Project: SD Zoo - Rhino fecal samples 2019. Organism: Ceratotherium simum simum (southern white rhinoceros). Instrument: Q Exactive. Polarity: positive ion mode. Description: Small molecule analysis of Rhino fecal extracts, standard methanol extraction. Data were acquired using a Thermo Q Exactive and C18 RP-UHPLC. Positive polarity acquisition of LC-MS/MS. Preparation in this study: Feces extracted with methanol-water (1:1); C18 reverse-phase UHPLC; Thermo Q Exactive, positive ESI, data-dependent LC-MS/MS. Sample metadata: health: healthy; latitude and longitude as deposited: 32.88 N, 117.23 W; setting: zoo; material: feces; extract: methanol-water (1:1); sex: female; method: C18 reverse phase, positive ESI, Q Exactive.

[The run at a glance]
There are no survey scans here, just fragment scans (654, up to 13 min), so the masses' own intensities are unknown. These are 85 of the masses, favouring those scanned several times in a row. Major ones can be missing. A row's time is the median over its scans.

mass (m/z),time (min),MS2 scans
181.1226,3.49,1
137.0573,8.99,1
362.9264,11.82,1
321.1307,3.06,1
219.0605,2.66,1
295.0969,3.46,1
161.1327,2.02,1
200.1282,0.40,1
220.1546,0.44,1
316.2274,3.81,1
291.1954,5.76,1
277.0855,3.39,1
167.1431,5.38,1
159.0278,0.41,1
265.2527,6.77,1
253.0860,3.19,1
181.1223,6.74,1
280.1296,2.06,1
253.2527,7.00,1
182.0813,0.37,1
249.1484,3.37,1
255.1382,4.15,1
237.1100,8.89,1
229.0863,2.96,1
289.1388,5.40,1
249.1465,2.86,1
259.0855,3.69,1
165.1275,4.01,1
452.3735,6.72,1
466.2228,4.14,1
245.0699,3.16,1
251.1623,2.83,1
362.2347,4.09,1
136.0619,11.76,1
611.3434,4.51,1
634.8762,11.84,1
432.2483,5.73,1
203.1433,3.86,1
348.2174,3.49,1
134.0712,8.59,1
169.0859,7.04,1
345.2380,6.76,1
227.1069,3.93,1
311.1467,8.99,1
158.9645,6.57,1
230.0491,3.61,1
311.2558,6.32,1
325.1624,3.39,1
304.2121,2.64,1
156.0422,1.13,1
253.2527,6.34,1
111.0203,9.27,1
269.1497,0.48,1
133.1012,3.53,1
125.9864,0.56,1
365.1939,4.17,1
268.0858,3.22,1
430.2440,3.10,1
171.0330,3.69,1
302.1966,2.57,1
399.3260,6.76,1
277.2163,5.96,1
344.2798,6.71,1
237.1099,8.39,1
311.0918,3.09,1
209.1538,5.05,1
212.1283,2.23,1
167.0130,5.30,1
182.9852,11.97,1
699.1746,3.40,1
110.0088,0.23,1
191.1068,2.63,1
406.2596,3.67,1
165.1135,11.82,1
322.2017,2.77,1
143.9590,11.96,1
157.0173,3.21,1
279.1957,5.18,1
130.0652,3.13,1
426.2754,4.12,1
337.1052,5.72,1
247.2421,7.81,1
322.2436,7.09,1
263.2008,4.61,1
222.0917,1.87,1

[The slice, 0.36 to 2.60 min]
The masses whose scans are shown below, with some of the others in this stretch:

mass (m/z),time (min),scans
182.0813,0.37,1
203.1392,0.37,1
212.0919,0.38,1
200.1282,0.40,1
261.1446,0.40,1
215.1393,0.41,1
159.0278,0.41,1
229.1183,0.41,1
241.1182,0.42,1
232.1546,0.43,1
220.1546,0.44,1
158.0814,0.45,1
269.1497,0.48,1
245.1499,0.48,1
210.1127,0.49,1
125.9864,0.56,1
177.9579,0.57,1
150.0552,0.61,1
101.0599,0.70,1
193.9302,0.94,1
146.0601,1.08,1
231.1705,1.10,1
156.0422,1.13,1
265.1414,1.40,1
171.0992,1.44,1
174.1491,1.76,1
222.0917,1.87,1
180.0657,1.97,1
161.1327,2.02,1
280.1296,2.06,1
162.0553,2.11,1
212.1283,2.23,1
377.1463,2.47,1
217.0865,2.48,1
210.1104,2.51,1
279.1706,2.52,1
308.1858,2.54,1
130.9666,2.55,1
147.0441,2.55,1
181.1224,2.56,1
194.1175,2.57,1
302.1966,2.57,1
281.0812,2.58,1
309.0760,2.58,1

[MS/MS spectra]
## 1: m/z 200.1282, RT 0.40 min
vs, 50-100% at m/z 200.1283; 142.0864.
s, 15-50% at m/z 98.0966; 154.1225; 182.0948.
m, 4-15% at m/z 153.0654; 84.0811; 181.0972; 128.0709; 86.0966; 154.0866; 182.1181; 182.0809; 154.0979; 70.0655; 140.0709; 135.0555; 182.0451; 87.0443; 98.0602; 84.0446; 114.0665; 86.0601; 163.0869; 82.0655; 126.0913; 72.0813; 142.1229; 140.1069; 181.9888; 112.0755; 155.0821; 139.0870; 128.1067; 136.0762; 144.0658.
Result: Composition C10H18NO3+; not identified further. (p = 0.99).
Assigned peaks: m/z 200.1283 C10H18NO3+ precursor | m/z 182.1181 C10H16NO2+ (H2O lost) | m/z 182.0948 C10H14O3+• | m/z 154.1225 C9H16NO+ (CH2O2 lost) | m/z 154.0866 C8H12NO2+ (C2H6O lost) | m/z 144.0658 C6H10NO3+ (C4H8 lost) | m/z 142.1229 C8H16NO+ (C2H2O2 lost) | m/z 142.0864 C7H12NO2+ (C3H6O lost) | m/z 140.1069 C8H14NO+ (C2H4O2 lost) | m/z 140.0709 C7H10NO2+ (C3H8O lost) | m/z 136.0762 C8H10NO+ | m/z 128.1067 C7H14NO+ (C3H4O2 lost) | m/z 128.0709 C6H10NO2+ (C4H8O lost) | m/z 126.0913 C7H12NO+ (C3H6O2 lost) | m/z 112.0755 C6H10NO+ (C4H8O2 lost) | m/z 98.0966 C6H12N+ | m/z 98.0602 C5H8NO+ | m/z 87.0443 C4H7O2+ | m/z 86.0966 C5H12N+ | m/z 86.0601 C4H8NO+ | m/z 84.0811 C5H10N+ | m/z 84.0446 C4H6NO+ | m/z 82.0655 C5H8N+ | m/z 72.0813 C4H10N+ | m/z 70.0655 C4H8N+

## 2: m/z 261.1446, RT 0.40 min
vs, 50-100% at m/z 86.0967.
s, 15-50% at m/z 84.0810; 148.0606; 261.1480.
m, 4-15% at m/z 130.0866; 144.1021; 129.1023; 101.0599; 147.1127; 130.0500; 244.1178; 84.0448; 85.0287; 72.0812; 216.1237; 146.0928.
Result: Ion C11H21N2O5+, likely [M+H]+ of C11H20N2O5; structure open. (p = 0.97).
Assigned peaks: m/z 244.1178 C11H18NO5+ (NH3 lost) | m/z 216.1237 C10H18NO4+ (CH3NO lost) | m/z 148.0606 C5H10NO4+ | m/z 147.1127 C6H15N2O2+ | m/z 144.1021 C7H14NO2+ | m/z 130.0866 C6H12NO2+ | m/z 130.0500 C5H8NO3+ | m/z 129.1023 C6H13N2O+ | m/z 101.0599 C5H9O2+ | m/z 86.0967 C5H12N+ | m/z 85.0287 C4H5O2+ | m/z 84.0810 C5H10N+ | m/z 84.0448 C4H6NO+ | m/z 72.0812 C4H10N+
Ranked candidates for C11H20N2O5 [M+H]+: Leu-Glu, CC(C)CC(N)C(=O)NC(CCC(=O)O)C(=O)O, p=11% | Isoleucylglutamate, CCC(C)C(N)C(=O)NC(CCC(=O)O)C(=O)O, p=5% | other, p=84%

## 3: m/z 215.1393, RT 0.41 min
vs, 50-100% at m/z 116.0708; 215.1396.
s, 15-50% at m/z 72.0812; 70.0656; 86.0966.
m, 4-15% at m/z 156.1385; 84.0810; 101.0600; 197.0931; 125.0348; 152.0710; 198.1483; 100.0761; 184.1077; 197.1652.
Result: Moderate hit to Valylproline, O=C(O)C1CCCN1C(=O)C(N)C(C)C; C10H18N2O3 as [M+H]+. The formula is firmer than the structure.
Assigned peaks: m/z 215.1396 C10H19N2O3+ precursor | m/z 116.0708 C5H10NO2+ (C5H9NO lost) | m/z 86.0966 C5H12N+ | m/z 84.0810 C5H10N+ | m/z 72.0812 C4H10N+ | m/z 70.0656 C4H8N+

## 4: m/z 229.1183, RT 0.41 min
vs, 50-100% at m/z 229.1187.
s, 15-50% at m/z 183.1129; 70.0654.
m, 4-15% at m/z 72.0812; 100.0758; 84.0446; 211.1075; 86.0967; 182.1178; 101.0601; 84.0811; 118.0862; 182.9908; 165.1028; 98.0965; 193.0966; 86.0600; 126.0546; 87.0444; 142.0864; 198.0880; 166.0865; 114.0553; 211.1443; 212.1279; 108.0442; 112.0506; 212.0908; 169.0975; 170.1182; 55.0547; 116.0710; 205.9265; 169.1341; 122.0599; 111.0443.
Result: Ion C10H17N2O4+, likely [M+H]+ of C10H16N2O4; structure open. (p = 0.82). Class: Carboxylic acids and derivatives.
Assigned peaks: m/z 229.1187 C10H17N2O4+ precursor | m/z 211.1075 C10H15N2O3+ (H2O lost) | m/z 193.0966 C10H13N2O2+ (2 H2O lost) | m/z 183.1129 C9H15N2O2+ (CH2O2 lost) | m/z 170.1182 C9H16NO2+ (CHNO2 lost) | m/z 169.0975 C8H13N2O2+ (C2H4O2 lost) | m/z 166.0865 C9H12NO2+ (CH5NO2 lost) | m/z 165.1028 C9H13N2O+ (CH2O2 + H2O lost) | m/z 142.0864 C7H12NO2+ (C3H5NO2 lost) | m/z 126.0546 C6H8NO2+ | m/z 122.0599 C7H8NO+ | m/z 118.0862 C5H12NO2+ | m/z 116.0710 C5H10NO2+ | m/z 114.0553 C5H8NO2+ | m/z 111.0443 C6H7O2+ | m/z 108.0442 C6H6NO+ | m/z 101.0601 C5H9O2+ | m/z 100.0758 C5H10NO+ | m/z 98.0965 C6H12N+ | m/z 87.0444 C4H7O2+ | m/z 86.0967 C5H12N+ | m/z 86.0600 C4H8NO+ | m/z 84.0811 C5H10N+ | m/z 84.0446 C4H6NO+ | m/z 72.0812 C4H10N+ | m/z 70.0654 C4H8N+ | m/z 55.0547 C4H7+

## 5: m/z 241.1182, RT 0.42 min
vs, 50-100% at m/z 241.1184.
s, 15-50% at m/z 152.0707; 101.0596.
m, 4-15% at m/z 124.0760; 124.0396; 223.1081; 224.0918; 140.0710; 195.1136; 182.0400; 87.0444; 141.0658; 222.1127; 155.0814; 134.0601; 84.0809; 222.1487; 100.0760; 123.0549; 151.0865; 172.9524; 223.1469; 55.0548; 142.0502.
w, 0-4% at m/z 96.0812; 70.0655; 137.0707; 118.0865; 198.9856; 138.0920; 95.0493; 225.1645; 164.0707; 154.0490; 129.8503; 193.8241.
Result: Composition C11H17N2O4+; not identified further. (p = 0.91).
Assigned peaks: m/z 241.1184 C11H17N2O4+ precursor | m/z 224.0918 C11H14NO4+ (NH3 lost) | m/z 223.1081 C11H15N2O3+ (H2O lost) | m/z 195.1136 C10H15N2O2+ (CH2O2 lost) | m/z 164.0707 C9H10NO2+ (C2H7NO2 lost) | m/z 155.0814 C7H11N2O2+ (C4H6O2 lost) | m/z 152.0707 C8H10NO2+ (C3H7NO2 lost) | m/z 151.0865 C8H11N2O+ (C3H6O3 lost) | m/z 142.0502 C6H8NO3+ (C5H9NO lost) | m/z 141.0658 C6H9N2O2+ | m/z 140.0710 C7H10NO2+ | m/z 138.0920 C8H12NO+ | m/z 137.0707 C7H9N2O+ | m/z 134.0601 C8H8NO+ | m/z 124.0760 C7H10NO+ | m/z 124.0396 C6H6NO2+ | m/z 123.0549 C6H7N2O+ | m/z 118.0865 C5H12NO2+ | m/z 101.0596 C5H9O2+ | m/z 100.0760 C5H10NO+ | m/z 96.0812 C6H10N+ | m/z 95.0493 C6H7O+ | m/z 87.0444 C4H7O2+ | m/z 84.0809 C5H10N+ | m/z 70.0655 C4H8N+ | m/z 55.0548 C4H7+

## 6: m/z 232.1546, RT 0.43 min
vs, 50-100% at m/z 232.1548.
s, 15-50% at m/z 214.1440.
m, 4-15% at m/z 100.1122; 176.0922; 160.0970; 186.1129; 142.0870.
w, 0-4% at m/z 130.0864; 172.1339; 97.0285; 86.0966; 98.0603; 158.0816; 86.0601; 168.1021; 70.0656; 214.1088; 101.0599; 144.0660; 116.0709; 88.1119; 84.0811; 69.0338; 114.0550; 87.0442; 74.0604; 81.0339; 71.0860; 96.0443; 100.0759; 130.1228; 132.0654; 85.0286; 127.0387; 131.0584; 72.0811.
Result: Composition C11H22NO4+; not identified further. (p = 0.92).
Assigned peaks: m/z 232.1548 C11H22NO4+ precursor | m/z 214.1440 C11H20NO3+ (H2O lost) | m/z 186.1129 C9H16NO3+ (C2H6O lost) | m/z 176.0922 C7H14NO4+ (C4H8 lost) | m/z 172.1339 C9H18NO2+ (C2H4O2 lost) | m/z 168.1021 C9H14NO2+ | m/z 160.0970 C7H14NO3+ (C4H8O lost) | m/z 158.0816 C7H12NO3+ (C4H10O lost) | m/z 144.0660 C6H10NO3+ (C5H12O lost) | m/z 142.0870 C7H12NO2+ (C4H10O2 lost) | m/z 132.0654 C5H10NO3+ | m/z 130.1228 C7H16NO+ | m/z 130.0864 C6H12NO2+ | m/z 127.0387 C6H7O3+ | m/z 116.0709 C5H10NO2+ | m/z 114.0550 C5H8NO2+ | m/z 101.0599 C5H9O2+ | m/z 100.1122 C6H14N+ | m/z 100.0759 C5H10NO+ | m/z 98.0603 C5H8NO+ | m/z 97.0285 C5H5O2+ | m/z 96.0443 C5H6NO+ | m/z 88.1119 C5H14N+ | m/z 87.0442 C4H7O2+ | m/z 86.0966 C5H12N+ | m/z 86.0601 C4H8NO+ | m/z 85.0286 C4H5O2+ | m/z 84.0811 C5H10N+ | m/z 81.0339 C5H5O+ | m/z 74.0604 C3H8NO+ | m/z 72.0811 C4H10N+ | m/z 71.0860 C5H11+ | m/z 70.0656 C4H8N+ | m/z 69.0338 C4H5O+

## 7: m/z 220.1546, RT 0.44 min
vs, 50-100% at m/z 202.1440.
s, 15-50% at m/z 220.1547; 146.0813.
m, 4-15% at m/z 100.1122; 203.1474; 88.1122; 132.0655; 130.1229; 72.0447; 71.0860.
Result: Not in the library, but it fragments like a known compound (CCCC(C)NC(C=O)C(O)C(O)C(O)CO) offset by -30.0106 = -CH2O. (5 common, 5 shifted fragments) That gives C10H21NO4 ([M+H]+). Treat the relationship as a lead only.
Assigned peaks: m/z 220.1547 C10H22NO4+ precursor | m/z 202.1440 C10H20NO3+ (H2O lost) | m/z 132.0655 C5H10NO3+ (C5H12O lost) | m/z 130.1229 C7H16NO+ (C3H6O3 lost) | m/z 100.1122 C6H14N+ | m/z 72.0447 C3H6NO+ | m/z 71.0860 C5H11+

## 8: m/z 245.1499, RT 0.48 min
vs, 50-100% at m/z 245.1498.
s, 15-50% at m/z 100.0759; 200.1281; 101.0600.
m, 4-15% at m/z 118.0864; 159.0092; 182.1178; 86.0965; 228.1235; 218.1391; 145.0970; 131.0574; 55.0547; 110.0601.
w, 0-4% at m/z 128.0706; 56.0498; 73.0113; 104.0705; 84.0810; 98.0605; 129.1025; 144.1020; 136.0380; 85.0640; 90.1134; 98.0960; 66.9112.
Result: Composition C11H21N2O4+; not identified further. (p = 1.00).
Assigned peaks: m/z 245.1498 C11H21N2O4+ precursor | m/z 228.1235 C11H18NO4+ (NH3 lost) | m/z 218.1391 C10H20NO4+ (HCN lost) | m/z 200.1281 C10H18NO3+ (CH3NO lost) | m/z 182.1178 C10H16NO2+ (CH5NO2 lost) | m/z 145.0970 C6H13N2O2+ | m/z 144.1020 C7H14NO2+ | m/z 129.1025 C6H13N2O+ | m/z 128.0706 C6H10NO2+ | m/z 118.0864 C5H12NO2+ | m/z 110.0601 C6H8NO+ | m/z 104.0705 C4H10NO2+ | m/z 101.0600 C5H9O2+ | m/z 100.0759 C5H10NO+ | m/z 98.0960 C6H12N+ | m/z 98.0605 C5H8NO+ | m/z 86.0965 C5H12N+ | m/z 85.0640 C5H9O+ | m/z 84.0810 C5H10N+ | m/z 56.0498 C3H6N+ | m/z 55.0547 C4H7+

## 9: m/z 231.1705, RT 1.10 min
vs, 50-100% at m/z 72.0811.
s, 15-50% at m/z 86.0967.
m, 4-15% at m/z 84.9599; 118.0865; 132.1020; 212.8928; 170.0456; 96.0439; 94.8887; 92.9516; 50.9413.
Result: Ion C11H23N2O3+, likely [M+H]+ of C11H22N2O3; structure open. (p = 0.79).
Assigned peaks: m/z 132.1020 C6H14NO2+ (C5H9NO lost) | m/z 118.0865 C5H12NO2+ | m/z 96.0439 C5H6NO+ | m/z 86.0967 C5H12N+ | m/z 72.0811 C4H10N+
Ranked candidates for C11H22N2O3 [M+H]+: Valylleucine, CC(C)CC(NC(=O)C(N)C(C)C)C(=O)O, p=22% | other, p=78%

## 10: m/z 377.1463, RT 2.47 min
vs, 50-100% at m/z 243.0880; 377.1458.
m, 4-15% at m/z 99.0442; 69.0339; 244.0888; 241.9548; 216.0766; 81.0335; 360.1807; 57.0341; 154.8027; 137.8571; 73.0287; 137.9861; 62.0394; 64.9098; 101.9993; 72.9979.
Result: [M+H]+ of C17H20N4O6, probably Riboflavin, Cc1cc2nc3c(=O)[nH]c(=O)nc-3n(CC(O)C(O)C(O)CO)c2cc1C. (p = 0.88).
Assigned peaks: m/z 377.1458 C17H21N4O6+ precursor | m/z 243.0880 C12H11N4O2+ | m/z 216.0766 C11H10N3O2+ | m/z 99.0442 C5H7O2+ | m/z 81.0335 C5H5O+ | m/z 73.0287 C3H5O2+ | m/z 69.0339 C4H5O+ | m/z 57.0341 C3H5O+
Ranked candidates for C17H20N4O6 [M+H]+: Riboflavin, Cc1cc2nc3c(=O)[nH]c(=O)nc-3n(CC(O)C(O)C(O)CO)c2cc1C, p=88% | other, p=12%

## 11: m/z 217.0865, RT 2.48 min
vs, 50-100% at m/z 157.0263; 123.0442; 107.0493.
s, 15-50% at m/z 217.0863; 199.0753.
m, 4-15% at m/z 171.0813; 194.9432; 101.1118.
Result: Ion formula probably C13H13O3+. (p = 0.66).
Assigned peaks: m/z 217.0863 C13H13O3+ precursor | m/z 199.0753 C13H11O2+ (H2O lost) | m/z 171.0813 C12H11O+ (CH2O2 lost) | m/z 123.0442 C7H7O2+ (C6H6O lost) | m/z 107.0493 C7H7O+

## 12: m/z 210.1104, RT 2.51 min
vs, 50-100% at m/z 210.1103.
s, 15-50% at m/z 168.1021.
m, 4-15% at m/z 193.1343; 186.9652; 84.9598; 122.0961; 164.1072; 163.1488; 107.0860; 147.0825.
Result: Ion formula probably C9H17NNaO3+. This ion alone may not settle the call.

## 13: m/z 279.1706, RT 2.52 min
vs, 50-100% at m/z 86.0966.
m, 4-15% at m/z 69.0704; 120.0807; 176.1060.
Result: Tentatively H-Ile-Phe, CCC(C)C(N)C(=O)NC(Cc1ccccc1)C(=O)O or a related isomer (C15H22N2O3, [M+H]+). (p = 0.63).
Assigned peaks: m/z 120.0807 C8H10N+ | m/z 86.0966 C5H12N+ | m/z 69.0704 C5H9+

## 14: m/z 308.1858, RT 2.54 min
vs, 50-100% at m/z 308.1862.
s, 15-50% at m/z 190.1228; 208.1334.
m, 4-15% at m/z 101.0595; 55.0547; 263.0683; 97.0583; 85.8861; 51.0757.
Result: Ion formula probably C17H26NO4+. (p = 0.77).
Assigned peaks: m/z 308.1862 C17H26NO4+ precursor | m/z 208.1334 C12H18NO2+ | m/z 190.1228 C12H16NO+ | m/z 101.0595 C5H9O2+ | m/z 55.0547 C4H7+

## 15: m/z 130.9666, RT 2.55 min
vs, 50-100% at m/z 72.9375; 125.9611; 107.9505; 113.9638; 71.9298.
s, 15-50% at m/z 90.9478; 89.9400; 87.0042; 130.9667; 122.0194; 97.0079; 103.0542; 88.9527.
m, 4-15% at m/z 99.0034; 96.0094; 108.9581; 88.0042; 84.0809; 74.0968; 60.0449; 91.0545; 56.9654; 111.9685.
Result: Reads as iron adduct ion (FeC2H5NO2+). (p = 0.97)

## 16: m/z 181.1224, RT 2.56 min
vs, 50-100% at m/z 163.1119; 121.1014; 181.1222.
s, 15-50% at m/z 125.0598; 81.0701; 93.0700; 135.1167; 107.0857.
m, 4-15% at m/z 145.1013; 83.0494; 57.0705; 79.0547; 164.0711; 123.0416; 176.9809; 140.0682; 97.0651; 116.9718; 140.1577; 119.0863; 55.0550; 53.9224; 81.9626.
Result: Ion C11H17O2+, likely [M+H]+ of C11H16O2; structure open. (p = 0.88).
Assigned peaks: m/z 181.1222 C11H17O2+ precursor | m/z 163.1119 C11H15O+ (H2O lost) | m/z 145.1013 C11H13+ (2 H2O lost) | m/z 135.1167 C10H15+ (CH2O2 lost) | m/z 125.0598 C7H9O2+ (C4H8 lost) | m/z 121.1014 C9H13+ (C2H4O2 lost) | m/z 119.0863 C9H11+ (C2H6O2 lost) | m/z 107.0857 C8H11+ (C3H6O2 lost) | m/z 97.0651 C6H9O+ (C5H8O lost) | m/z 93.0700 C7H9+ (C4H8O2 lost) | m/z 83.0494 C5H7O+ (C6H10O lost) | m/z 81.0701 C6H9+ | m/z 79.0547 C6H7+ | m/z 57.0705 C4H9+ | m/z 55.0550 C4H7+
Ranked candidates for C11H16O2 [M+H]+: Dihydroactinidiolide, CC1(C)CCCC2(C)OC(=O)C=C12, p=30% | 4-(4-methylpent-3-enyl)-2,3-dihydropyran-6-one, CC(C)=CCCC1=CC(=O)OCC1, p=5% | other, p=65%

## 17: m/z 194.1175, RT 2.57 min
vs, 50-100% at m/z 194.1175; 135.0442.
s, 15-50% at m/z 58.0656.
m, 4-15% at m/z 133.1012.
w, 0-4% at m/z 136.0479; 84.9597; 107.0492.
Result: Tentatively (4-carboxyphenyl)methyl-trimethylazanium, C[N+](C)(C)Cc1ccc(C(=O)O)cc1 (C11H16NO2, [M]+). (p = 0.55).
Assigned peaks: m/z 194.1175 C11H16NO2+ precursor | m/z 135.0442 C8H7O2+ (C3H9N lost) | m/z 133.1012 C10H13+ (CH3NO2 lost) | m/z 107.0492 C7H7O+ (C4H9NO lost) | m/z 58.0656 C3H8N+
Ranked candidates for C11H16NO2 [M]+: (4-carboxyphenyl)methyl-trimethylazanium, C[N+](C)(C)Cc1ccc(C(=O)O)cc1, p=55% | (3-carboxyphenyl)methyl-trimethylazanium, C[N+](C)(C)Cc1cccc(C(=O)O)c1, p=6% | other, p=39%

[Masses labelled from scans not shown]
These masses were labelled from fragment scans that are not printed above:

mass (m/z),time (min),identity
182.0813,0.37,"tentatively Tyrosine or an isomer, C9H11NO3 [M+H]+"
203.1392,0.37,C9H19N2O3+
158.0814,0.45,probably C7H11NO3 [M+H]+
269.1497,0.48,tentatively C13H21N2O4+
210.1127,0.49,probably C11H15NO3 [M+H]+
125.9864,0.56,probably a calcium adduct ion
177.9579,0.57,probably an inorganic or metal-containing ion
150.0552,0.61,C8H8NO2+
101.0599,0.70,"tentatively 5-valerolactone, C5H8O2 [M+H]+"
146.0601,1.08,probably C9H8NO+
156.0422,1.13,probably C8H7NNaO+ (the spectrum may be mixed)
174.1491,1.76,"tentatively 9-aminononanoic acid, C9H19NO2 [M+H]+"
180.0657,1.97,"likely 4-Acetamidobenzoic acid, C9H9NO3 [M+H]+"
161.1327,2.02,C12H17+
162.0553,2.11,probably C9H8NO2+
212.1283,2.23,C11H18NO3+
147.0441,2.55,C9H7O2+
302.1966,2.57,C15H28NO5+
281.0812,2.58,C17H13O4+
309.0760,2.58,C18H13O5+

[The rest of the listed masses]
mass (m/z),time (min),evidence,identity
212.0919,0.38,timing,probably [M+H-NH3]+ of the molecule that gives 229.1183 (C10H16N2O4)
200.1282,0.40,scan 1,C10H18NO3+
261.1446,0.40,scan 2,probably C11H20N2O5 [M+H]+
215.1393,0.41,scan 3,"tentatively Valylproline or an isomer, C10H18N2O3 [M+H]+"
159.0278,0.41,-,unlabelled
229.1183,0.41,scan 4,probably C10H16N2O4 [M+H]+
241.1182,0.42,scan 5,C11H17N2O4+
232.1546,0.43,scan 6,C11H22NO4+
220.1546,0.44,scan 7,probably C10H21NO4 [M+H]+
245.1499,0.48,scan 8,C11H21N2O4+
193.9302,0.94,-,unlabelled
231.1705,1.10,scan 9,probably C11H22N2O3 [M+H]+
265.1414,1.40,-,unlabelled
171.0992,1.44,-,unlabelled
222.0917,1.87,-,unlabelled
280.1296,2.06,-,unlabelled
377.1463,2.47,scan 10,"likely Riboflavin, C17H20N4O6 [M+H]+"
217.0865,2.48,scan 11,tentatively C13H13O3+
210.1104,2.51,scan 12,tentatively C9H17NNaO3+
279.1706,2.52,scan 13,"tentatively H-Ile-Phe or an isomer, C15H22N2O3 [M+H]+"
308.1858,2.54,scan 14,tentatively C17H26NO4+
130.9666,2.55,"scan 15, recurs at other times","probably an iron adduct ion (perhaps background, or a peak's tail)"
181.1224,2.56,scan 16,probably C11H16O2 [M+H]+
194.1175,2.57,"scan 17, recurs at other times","tentatively (4-carboxyphenyl)methyl-trimethylazanium, C11H16NO2 [M]+, usually a lab contaminant (perhaps background, or a peak's tail)"

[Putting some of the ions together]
- At 0.41 min, 2 masses probably come from one molecule, C10H16N2O4: 229.1183 [M+H]+ and 212.0919 [M+H-NH3]+.